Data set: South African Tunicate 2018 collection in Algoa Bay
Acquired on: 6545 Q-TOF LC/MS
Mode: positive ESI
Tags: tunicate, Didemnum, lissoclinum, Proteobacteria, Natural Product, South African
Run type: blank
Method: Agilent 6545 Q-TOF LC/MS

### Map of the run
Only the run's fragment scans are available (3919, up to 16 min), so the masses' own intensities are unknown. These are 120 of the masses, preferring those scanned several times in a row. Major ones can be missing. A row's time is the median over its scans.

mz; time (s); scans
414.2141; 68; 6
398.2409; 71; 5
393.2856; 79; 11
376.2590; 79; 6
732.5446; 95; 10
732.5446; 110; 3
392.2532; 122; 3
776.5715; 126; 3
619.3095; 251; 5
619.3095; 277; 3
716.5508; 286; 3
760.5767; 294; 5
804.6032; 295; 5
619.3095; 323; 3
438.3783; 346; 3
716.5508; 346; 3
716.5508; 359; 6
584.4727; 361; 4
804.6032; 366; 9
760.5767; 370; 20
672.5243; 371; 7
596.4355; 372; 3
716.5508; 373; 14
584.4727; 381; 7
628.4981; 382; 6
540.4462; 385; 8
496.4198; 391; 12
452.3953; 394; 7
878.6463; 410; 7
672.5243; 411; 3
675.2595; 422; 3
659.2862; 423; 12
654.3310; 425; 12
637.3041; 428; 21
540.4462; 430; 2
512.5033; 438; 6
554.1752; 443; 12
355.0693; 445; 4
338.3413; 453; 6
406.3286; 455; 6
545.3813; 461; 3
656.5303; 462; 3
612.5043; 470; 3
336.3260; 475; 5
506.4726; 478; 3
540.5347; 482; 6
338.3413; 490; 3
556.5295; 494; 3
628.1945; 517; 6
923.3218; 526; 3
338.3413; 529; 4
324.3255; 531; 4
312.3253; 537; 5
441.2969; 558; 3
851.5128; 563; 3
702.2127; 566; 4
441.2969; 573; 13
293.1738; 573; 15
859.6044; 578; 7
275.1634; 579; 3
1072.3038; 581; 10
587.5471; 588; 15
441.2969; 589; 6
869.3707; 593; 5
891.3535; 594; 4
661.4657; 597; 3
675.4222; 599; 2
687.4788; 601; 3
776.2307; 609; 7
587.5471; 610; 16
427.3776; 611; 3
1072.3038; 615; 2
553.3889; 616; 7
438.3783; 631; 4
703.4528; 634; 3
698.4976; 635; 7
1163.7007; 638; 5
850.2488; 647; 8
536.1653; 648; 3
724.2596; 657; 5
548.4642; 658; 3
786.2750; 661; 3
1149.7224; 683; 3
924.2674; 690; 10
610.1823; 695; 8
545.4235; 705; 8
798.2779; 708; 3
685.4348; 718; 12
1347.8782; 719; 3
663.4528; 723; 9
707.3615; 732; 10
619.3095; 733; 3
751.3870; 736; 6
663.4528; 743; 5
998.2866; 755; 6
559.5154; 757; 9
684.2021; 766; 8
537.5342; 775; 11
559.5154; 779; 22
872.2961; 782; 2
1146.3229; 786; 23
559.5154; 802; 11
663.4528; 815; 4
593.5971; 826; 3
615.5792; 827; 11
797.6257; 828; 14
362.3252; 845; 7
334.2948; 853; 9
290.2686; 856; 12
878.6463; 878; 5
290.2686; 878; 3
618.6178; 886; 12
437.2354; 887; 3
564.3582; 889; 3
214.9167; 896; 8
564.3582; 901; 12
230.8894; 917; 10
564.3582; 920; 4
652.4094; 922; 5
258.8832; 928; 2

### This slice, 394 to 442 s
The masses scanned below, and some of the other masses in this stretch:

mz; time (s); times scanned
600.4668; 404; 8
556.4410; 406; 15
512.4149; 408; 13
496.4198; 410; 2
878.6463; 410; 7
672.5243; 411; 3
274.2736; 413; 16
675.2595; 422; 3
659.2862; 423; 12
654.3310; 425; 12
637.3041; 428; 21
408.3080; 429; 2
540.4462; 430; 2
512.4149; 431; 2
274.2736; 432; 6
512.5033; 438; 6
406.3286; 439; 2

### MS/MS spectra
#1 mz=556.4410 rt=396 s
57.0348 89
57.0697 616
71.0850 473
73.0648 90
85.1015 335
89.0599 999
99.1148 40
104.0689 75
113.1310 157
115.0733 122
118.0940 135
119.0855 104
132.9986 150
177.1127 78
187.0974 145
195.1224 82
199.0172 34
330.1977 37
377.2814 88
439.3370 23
Likely Octaethylene glycol monododecyl ether, CCCCCCCCCCCCOCCOCCOCCOCCOCCOCCOCCOCCO or a close isomer (C28H58O9, [M+NH4]+).
Assigned peaks:
- 57.0697 C4H9+
- 71.0850 C5H11+
- 73.0648 C4H9O+
- 85.1015 C6H13+
- 89.0599 C4H9O2+
- 119.0855 C9H11+
- 177.1127 C8H17O4+
- 187.0974 C9H15O4+
- 195.1224 C8H19O5+

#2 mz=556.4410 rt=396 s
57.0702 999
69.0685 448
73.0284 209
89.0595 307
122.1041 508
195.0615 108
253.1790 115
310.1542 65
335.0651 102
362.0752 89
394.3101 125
Best ion formula, uncertain: C28H62NO9+.
Ranked candidates for C28H58O9 [M+NH4]+:
- Octaethylene glycol monododecyl ether, CCCCCCCCCCCCOCCOCCOCCOCCOCCOCCOCCOCCO, p=0.49
- none of these, p=0.51
Assigned peaks:
- 57.0702 C4H9+
- 73.0284 C3H5O2+
- 89.0595 C4H9O2+
- 253.1790 C15H25O3+

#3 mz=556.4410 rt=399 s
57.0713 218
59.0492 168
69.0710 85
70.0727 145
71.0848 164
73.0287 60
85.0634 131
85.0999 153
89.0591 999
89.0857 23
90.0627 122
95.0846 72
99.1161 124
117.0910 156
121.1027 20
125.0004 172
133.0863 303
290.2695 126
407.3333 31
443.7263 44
Likely Octaethylene glycol monododecyl ether, CCCCCCCCCCCCOCCOCCOCCOCCOCCOCCOCCOCCO or a close isomer (C28H58O9, [M+NH4]+).
Assigned peaks:
- 59.0492 C3H7O+
- 71.0848 C5H11+
- 73.0287 C3H5O2+
- 89.0591 C4H9O2+
- 95.0846 C7H11+
- 99.1161 C7H15+
- 117.0910 C6H13O2+
- 133.0863 C6H13O3+
- 290.2695 C16H36NO3+

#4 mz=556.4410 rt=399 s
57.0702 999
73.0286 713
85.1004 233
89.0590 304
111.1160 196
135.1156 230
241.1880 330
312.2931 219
Best ion formula, uncertain: C28H62NO9+.
Ranked candidates for C28H58O9 [M+NH4]+:
- Octaethylene glycol monododecyl ether, CCCCCCCCCCCCOCCOCCOCCOCCOCCOCCOCCOCCO, p=0.49
- none of these, p=0.51
Assigned peaks:
- 57.0702 C4H9+
- 73.0286 C3H5O2+
- 85.1004 C6H13+
- 89.0590 C4H9O2+
- 111.1160 C8H15+

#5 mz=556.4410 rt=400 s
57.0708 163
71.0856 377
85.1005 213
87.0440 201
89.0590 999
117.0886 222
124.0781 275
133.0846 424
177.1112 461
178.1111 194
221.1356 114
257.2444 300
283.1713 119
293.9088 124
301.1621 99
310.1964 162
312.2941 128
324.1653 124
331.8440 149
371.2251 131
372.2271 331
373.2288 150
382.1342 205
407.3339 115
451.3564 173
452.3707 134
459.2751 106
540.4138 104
Likely formula C28H58O9 ([M+NH4]+, ion C28H62NO9+).

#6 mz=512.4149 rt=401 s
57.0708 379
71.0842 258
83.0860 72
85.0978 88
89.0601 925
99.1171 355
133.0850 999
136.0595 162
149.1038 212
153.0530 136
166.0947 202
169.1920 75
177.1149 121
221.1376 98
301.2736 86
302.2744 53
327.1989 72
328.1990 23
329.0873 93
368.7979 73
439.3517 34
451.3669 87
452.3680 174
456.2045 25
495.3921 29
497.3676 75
Ion formula C26H58NO8+; adduct and structure open. This scan alone may not settle the call.
Assigned peaks:
- 57.0708 C4H9+
- 83.0860 C6H11+
- 89.0601 C4H9O2+
- 99.1171 C7H15+
- 133.0850 C6H13O3+
- 177.1149 C11H15NO+•
- 221.1376 C10H21O5+

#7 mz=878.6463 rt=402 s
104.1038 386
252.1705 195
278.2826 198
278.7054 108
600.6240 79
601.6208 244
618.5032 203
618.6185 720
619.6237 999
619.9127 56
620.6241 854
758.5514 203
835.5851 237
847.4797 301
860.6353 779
Likely the lipid PI-Cer 41:1;O2 (C47H92NO11P, [M+H]+).
Assigned peaks:
- 252.1705 C15H24O3+•
- 278.2826 C19H36N+
- 618.6185 C41H80NO2+
- 758.5514 C38H81NO11P+ loss of C9H12
- 860.6353 C47H91NO10P+ loss of H2O

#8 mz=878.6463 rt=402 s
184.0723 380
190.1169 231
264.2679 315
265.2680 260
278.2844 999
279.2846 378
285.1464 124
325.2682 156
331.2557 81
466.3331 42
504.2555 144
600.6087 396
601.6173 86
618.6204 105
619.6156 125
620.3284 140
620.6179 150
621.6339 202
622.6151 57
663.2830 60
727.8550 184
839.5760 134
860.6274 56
A weak lead: PI-Cer 41:1;O2, C47H92NO11P, [M+H]+.
Assigned peaks:
- 184.0723 C5H15NO4P+
- 264.2679 C18H34N+
- 278.2844 C19H36N+
- 285.1464 C11H26O6P+
- 466.3331 C30H44NO3+
- 504.2555 C20H43NO11P+
- 600.6087 C41H78NO+
- 618.6204 C41H80NO2+
- 619.6156 C45H79+
- 621.6339 C45H81+
- 622.6151 C40H80NO3+

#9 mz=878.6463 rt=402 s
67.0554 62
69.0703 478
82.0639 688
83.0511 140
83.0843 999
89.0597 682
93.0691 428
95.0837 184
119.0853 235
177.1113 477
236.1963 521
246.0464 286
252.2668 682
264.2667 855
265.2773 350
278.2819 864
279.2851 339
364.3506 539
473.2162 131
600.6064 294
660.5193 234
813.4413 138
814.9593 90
Best ion formula, uncertain: C47H93NO11P+. This scan alone may not settle the call.

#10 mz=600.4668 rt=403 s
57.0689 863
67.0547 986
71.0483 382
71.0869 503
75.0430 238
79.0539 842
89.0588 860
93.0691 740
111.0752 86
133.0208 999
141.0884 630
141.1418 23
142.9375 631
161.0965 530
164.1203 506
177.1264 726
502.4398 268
Ion formula C30H66NO10+; adduct and structure open.
Assigned peaks:
- 57.0689 C4H9+
- 67.0547 C5H7+
- 71.0483 C4H7O+
- 79.0539 C6H7+
- 89.0588 C4H9O2+
- 93.0691 C7H9+
- 161.0965 C11H13O+
- 164.1203 C11H16O+•
- 177.1264 C12H17O+

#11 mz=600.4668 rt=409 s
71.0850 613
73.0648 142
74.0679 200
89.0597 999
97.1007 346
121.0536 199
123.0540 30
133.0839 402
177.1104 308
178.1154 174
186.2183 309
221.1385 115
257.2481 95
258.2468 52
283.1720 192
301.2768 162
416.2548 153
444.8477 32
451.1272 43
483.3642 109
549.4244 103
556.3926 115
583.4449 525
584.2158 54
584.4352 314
Ion formula C30H66NO10+; adduct and structure open. Likely class: Organooxygen compounds.
Assigned peaks:
- 71.0850 C5H11+
- 73.0648 C4H9O+
- 89.0597 C4H9O2+
- 97.1007 C7H13+
- 221.1385 C10H21O5+
- 257.2481 C16H33O2+
- 301.2768 C21H35N+•
- 584.4352 C29H62NO10+ loss of CH4

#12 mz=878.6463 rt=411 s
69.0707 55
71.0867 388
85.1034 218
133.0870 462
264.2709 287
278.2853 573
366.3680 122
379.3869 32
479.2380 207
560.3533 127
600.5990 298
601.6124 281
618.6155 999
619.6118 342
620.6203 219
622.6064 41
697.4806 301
Likely the lipid PI-Cer 41:1;O2 (C47H92NO11P, [M+H]+).

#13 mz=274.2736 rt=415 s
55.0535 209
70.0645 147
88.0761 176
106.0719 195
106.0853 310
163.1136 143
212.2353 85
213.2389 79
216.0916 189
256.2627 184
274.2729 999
Likely formula C16H35NO2 ([M+H]+, ion C16H36NO2+).
Ranked candidates:
- Lauryldiethanolamine, CCCCCCCCCCCCN(CCO)CCO as [M+H]+, p=0.47
- Palmitic acid, CCCCCCCCCCCCCCCC(=O)O as [M+NH4]+, p=0.11
- none of these, p=0.42
Assigned peaks:
- 55.0535 C4H7+
- 70.0645 C4H8N+
- 88.0761 C4H10NO+ loss of C12H26O
- 106.0853 C4H12NO2+ loss of C12H24
- 256.2627 C16H34NO+ loss of H2O
- 274.2729 C16H36NO2+ (precursor)

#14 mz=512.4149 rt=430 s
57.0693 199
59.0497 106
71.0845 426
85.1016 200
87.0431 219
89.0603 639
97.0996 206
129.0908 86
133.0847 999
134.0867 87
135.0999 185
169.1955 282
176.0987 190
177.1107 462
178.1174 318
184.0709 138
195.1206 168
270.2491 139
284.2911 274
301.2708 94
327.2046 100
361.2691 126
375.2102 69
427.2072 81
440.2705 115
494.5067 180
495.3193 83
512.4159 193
Likely formula C26H54O8 ([M+NH4]+, ion C26H58NO8+).

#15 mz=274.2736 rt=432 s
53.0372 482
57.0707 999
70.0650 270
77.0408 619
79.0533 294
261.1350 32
Ion formula C16H36NO2+; adduct and structure open.
Assigned peaks:
- 57.0707 C4H9+
- 70.0650 C4H8N+
- 79.0533 C6H7+

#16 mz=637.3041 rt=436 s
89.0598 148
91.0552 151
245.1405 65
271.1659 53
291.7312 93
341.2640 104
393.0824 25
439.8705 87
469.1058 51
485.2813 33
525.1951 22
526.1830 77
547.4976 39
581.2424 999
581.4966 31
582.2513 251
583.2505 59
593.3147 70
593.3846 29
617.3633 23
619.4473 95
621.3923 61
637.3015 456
Best ion formula, uncertain: C23H46N6NaO13+. This scan alone may not settle the call.

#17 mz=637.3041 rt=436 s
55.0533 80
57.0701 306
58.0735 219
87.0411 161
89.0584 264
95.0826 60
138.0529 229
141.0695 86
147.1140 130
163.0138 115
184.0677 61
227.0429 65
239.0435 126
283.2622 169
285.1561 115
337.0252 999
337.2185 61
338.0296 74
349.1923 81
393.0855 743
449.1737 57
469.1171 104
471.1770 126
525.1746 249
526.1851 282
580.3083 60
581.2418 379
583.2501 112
Likely formula C33H50O8P2 ([M+H]+, ion C33H51O8P2+).
Ranked candidates for C33H50O8P2 [M+H]+:
- CC(C)(C)c1ccc(OP2(=O)OCC3(CO2)COP(=O)(Oc2ccc(C(C)(C)C)cc2C(C)(C)C)OC3)c(C(C)(C)C)c1, p=0.48
- none of these, p=0.52
Assigned peaks:
- 55.0533 C4H7+
- 57.0701 C4H9+
- 141.0695 C11H9+
- 239.0435 C4H17O7P2+
- 283.2622 C18H35O2+
- 349.1923 C20H30O3P+
- 393.0855 C15H23O8P2+
- 469.1171 C21H27O8P2+ loss of C12H24
- 526.1851 C25H36O8P2+•
- 581.2418 C29H43O8P2+ loss of C4H8

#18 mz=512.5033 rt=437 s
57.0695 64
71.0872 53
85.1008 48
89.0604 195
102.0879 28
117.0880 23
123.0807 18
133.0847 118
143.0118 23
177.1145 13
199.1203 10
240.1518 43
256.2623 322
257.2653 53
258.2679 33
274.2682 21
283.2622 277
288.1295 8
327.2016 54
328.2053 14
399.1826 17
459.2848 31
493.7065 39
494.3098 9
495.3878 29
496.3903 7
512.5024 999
Best ion formula, uncertain: C32H66NO3+. This scan alone may not settle the call.
Assigned peaks:
- 57.0695 C4H9+
- 85.1008 C6H13+
- 123.0807 C8H11O+
- 256.2623 C16H34NO+
- 283.2622 C18H35O2+
- 512.5024 C32H66NO3+ (precursor)

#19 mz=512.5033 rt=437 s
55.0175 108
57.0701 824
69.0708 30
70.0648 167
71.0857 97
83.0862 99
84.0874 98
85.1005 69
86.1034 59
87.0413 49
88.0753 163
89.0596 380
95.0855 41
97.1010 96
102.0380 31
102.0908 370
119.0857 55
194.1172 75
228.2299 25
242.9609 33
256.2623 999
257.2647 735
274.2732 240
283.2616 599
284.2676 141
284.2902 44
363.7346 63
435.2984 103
Ion formula C32H66NO3+; adduct and structure open.
Assigned peaks:
- 55.0175 C3H3O+
- 57.0701 C4H9+
- 71.0857 C5H11+
- 83.0862 C6H11+
- 85.1005 C6H13+
- 95.0855 C7H11+
- 97.1010 C7H13+
- 119.0857 C9H11+
- 256.2623 C16H34NO+
- 274.2732 C16H36NO2+
- 283.2616 C18H35O2+

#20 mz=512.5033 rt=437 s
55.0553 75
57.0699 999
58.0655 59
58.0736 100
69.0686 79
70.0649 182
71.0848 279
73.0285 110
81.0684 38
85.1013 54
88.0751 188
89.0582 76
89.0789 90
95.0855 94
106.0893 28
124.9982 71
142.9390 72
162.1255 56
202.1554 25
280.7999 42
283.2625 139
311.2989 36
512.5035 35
Ion formula C32H66NO3+; adduct and structure open. This scan alone may not settle the call.
Assigned peaks:
- 57.0699 C4H9+
- 58.0655 C3H8N+
- 70.0649 C4H8N+
- 71.0848 C5H11+
- 73.0285 C3H5O2+
- 85.1013 C6H13+
- 88.0751 C4H10NO+
- 95.0855 C7H11+
- 283.2625 C18H35O2+
- 512.5035 C32H66NO3+ (precursor)

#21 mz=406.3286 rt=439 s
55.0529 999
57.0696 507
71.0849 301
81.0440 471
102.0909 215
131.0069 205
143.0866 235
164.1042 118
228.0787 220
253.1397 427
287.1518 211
Best ion formula, uncertain: C23H45NNaO3+. Another ion of the same compound would help confirm this.

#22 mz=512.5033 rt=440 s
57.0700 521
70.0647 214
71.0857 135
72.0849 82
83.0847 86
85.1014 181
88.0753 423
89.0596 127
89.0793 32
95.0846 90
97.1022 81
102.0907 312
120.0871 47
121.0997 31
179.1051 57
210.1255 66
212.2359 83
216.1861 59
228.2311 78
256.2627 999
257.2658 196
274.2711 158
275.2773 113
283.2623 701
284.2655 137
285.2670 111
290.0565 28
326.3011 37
Ion formula C32H66NO3+; adduct and structure open.
Assigned peaks:
- 57.0700 C4H9+
- 71.0857 C5H11+
- 83.0847 C6H11+
- 85.1014 C6H13+
- 95.0846 C7H11+
- 228.2311 C14H30NO+
- 256.2627 C16H34NO+
- 283.2623 C18H35O2+

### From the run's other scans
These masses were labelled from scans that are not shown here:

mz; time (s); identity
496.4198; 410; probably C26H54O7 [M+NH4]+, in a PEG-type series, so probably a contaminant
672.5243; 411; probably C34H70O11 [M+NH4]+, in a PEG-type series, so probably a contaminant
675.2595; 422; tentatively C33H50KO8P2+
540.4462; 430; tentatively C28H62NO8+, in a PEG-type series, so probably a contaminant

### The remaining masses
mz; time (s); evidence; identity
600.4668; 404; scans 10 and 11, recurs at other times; C30H66NO10+ (perhaps background, or a peak's tail)
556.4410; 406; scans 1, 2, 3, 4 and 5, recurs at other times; likely Octaethylene glycol monododecyl ether or an isomer, C28H58O9 [M+NH4]+, usually a lab contaminant (perhaps background, or a peak's tail)
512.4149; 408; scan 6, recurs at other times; probably C26H58NO8+ (perhaps background, or a peak's tail)
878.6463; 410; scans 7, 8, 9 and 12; likely PI-Cer 41:1;O2, C47H92NO11P [M+H]+
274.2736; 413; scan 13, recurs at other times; probably C16H35NO2 [M+H]+ (perhaps background, or a peak's tail)
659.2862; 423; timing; probably [M+Na]+ of the molecule that gives 637.3041 (C33H50O8P2)
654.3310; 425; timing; probably [M+NH4]+ of the molecule that gives 637.3041 (C33H50O8P2)
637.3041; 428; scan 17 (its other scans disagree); probably C33H50O8P2 [M+H]+
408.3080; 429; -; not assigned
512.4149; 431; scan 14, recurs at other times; probably C26H54O8 [M+NH4]+ (perhaps background, or a peak's tail)
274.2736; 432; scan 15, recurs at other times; C16H36NO2+ (perhaps background, or a peak's tail)
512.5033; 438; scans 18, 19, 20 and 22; tentatively C32H66NO3+
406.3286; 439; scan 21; tentatively C23H45NNaO3+

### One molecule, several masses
- At 428 s, 3 masses probably come from one molecule, C33H50O8P2: 637.3041 [M+H]+, 659.2862 [M+Na]+ and 654.3310 [M+NH4]+.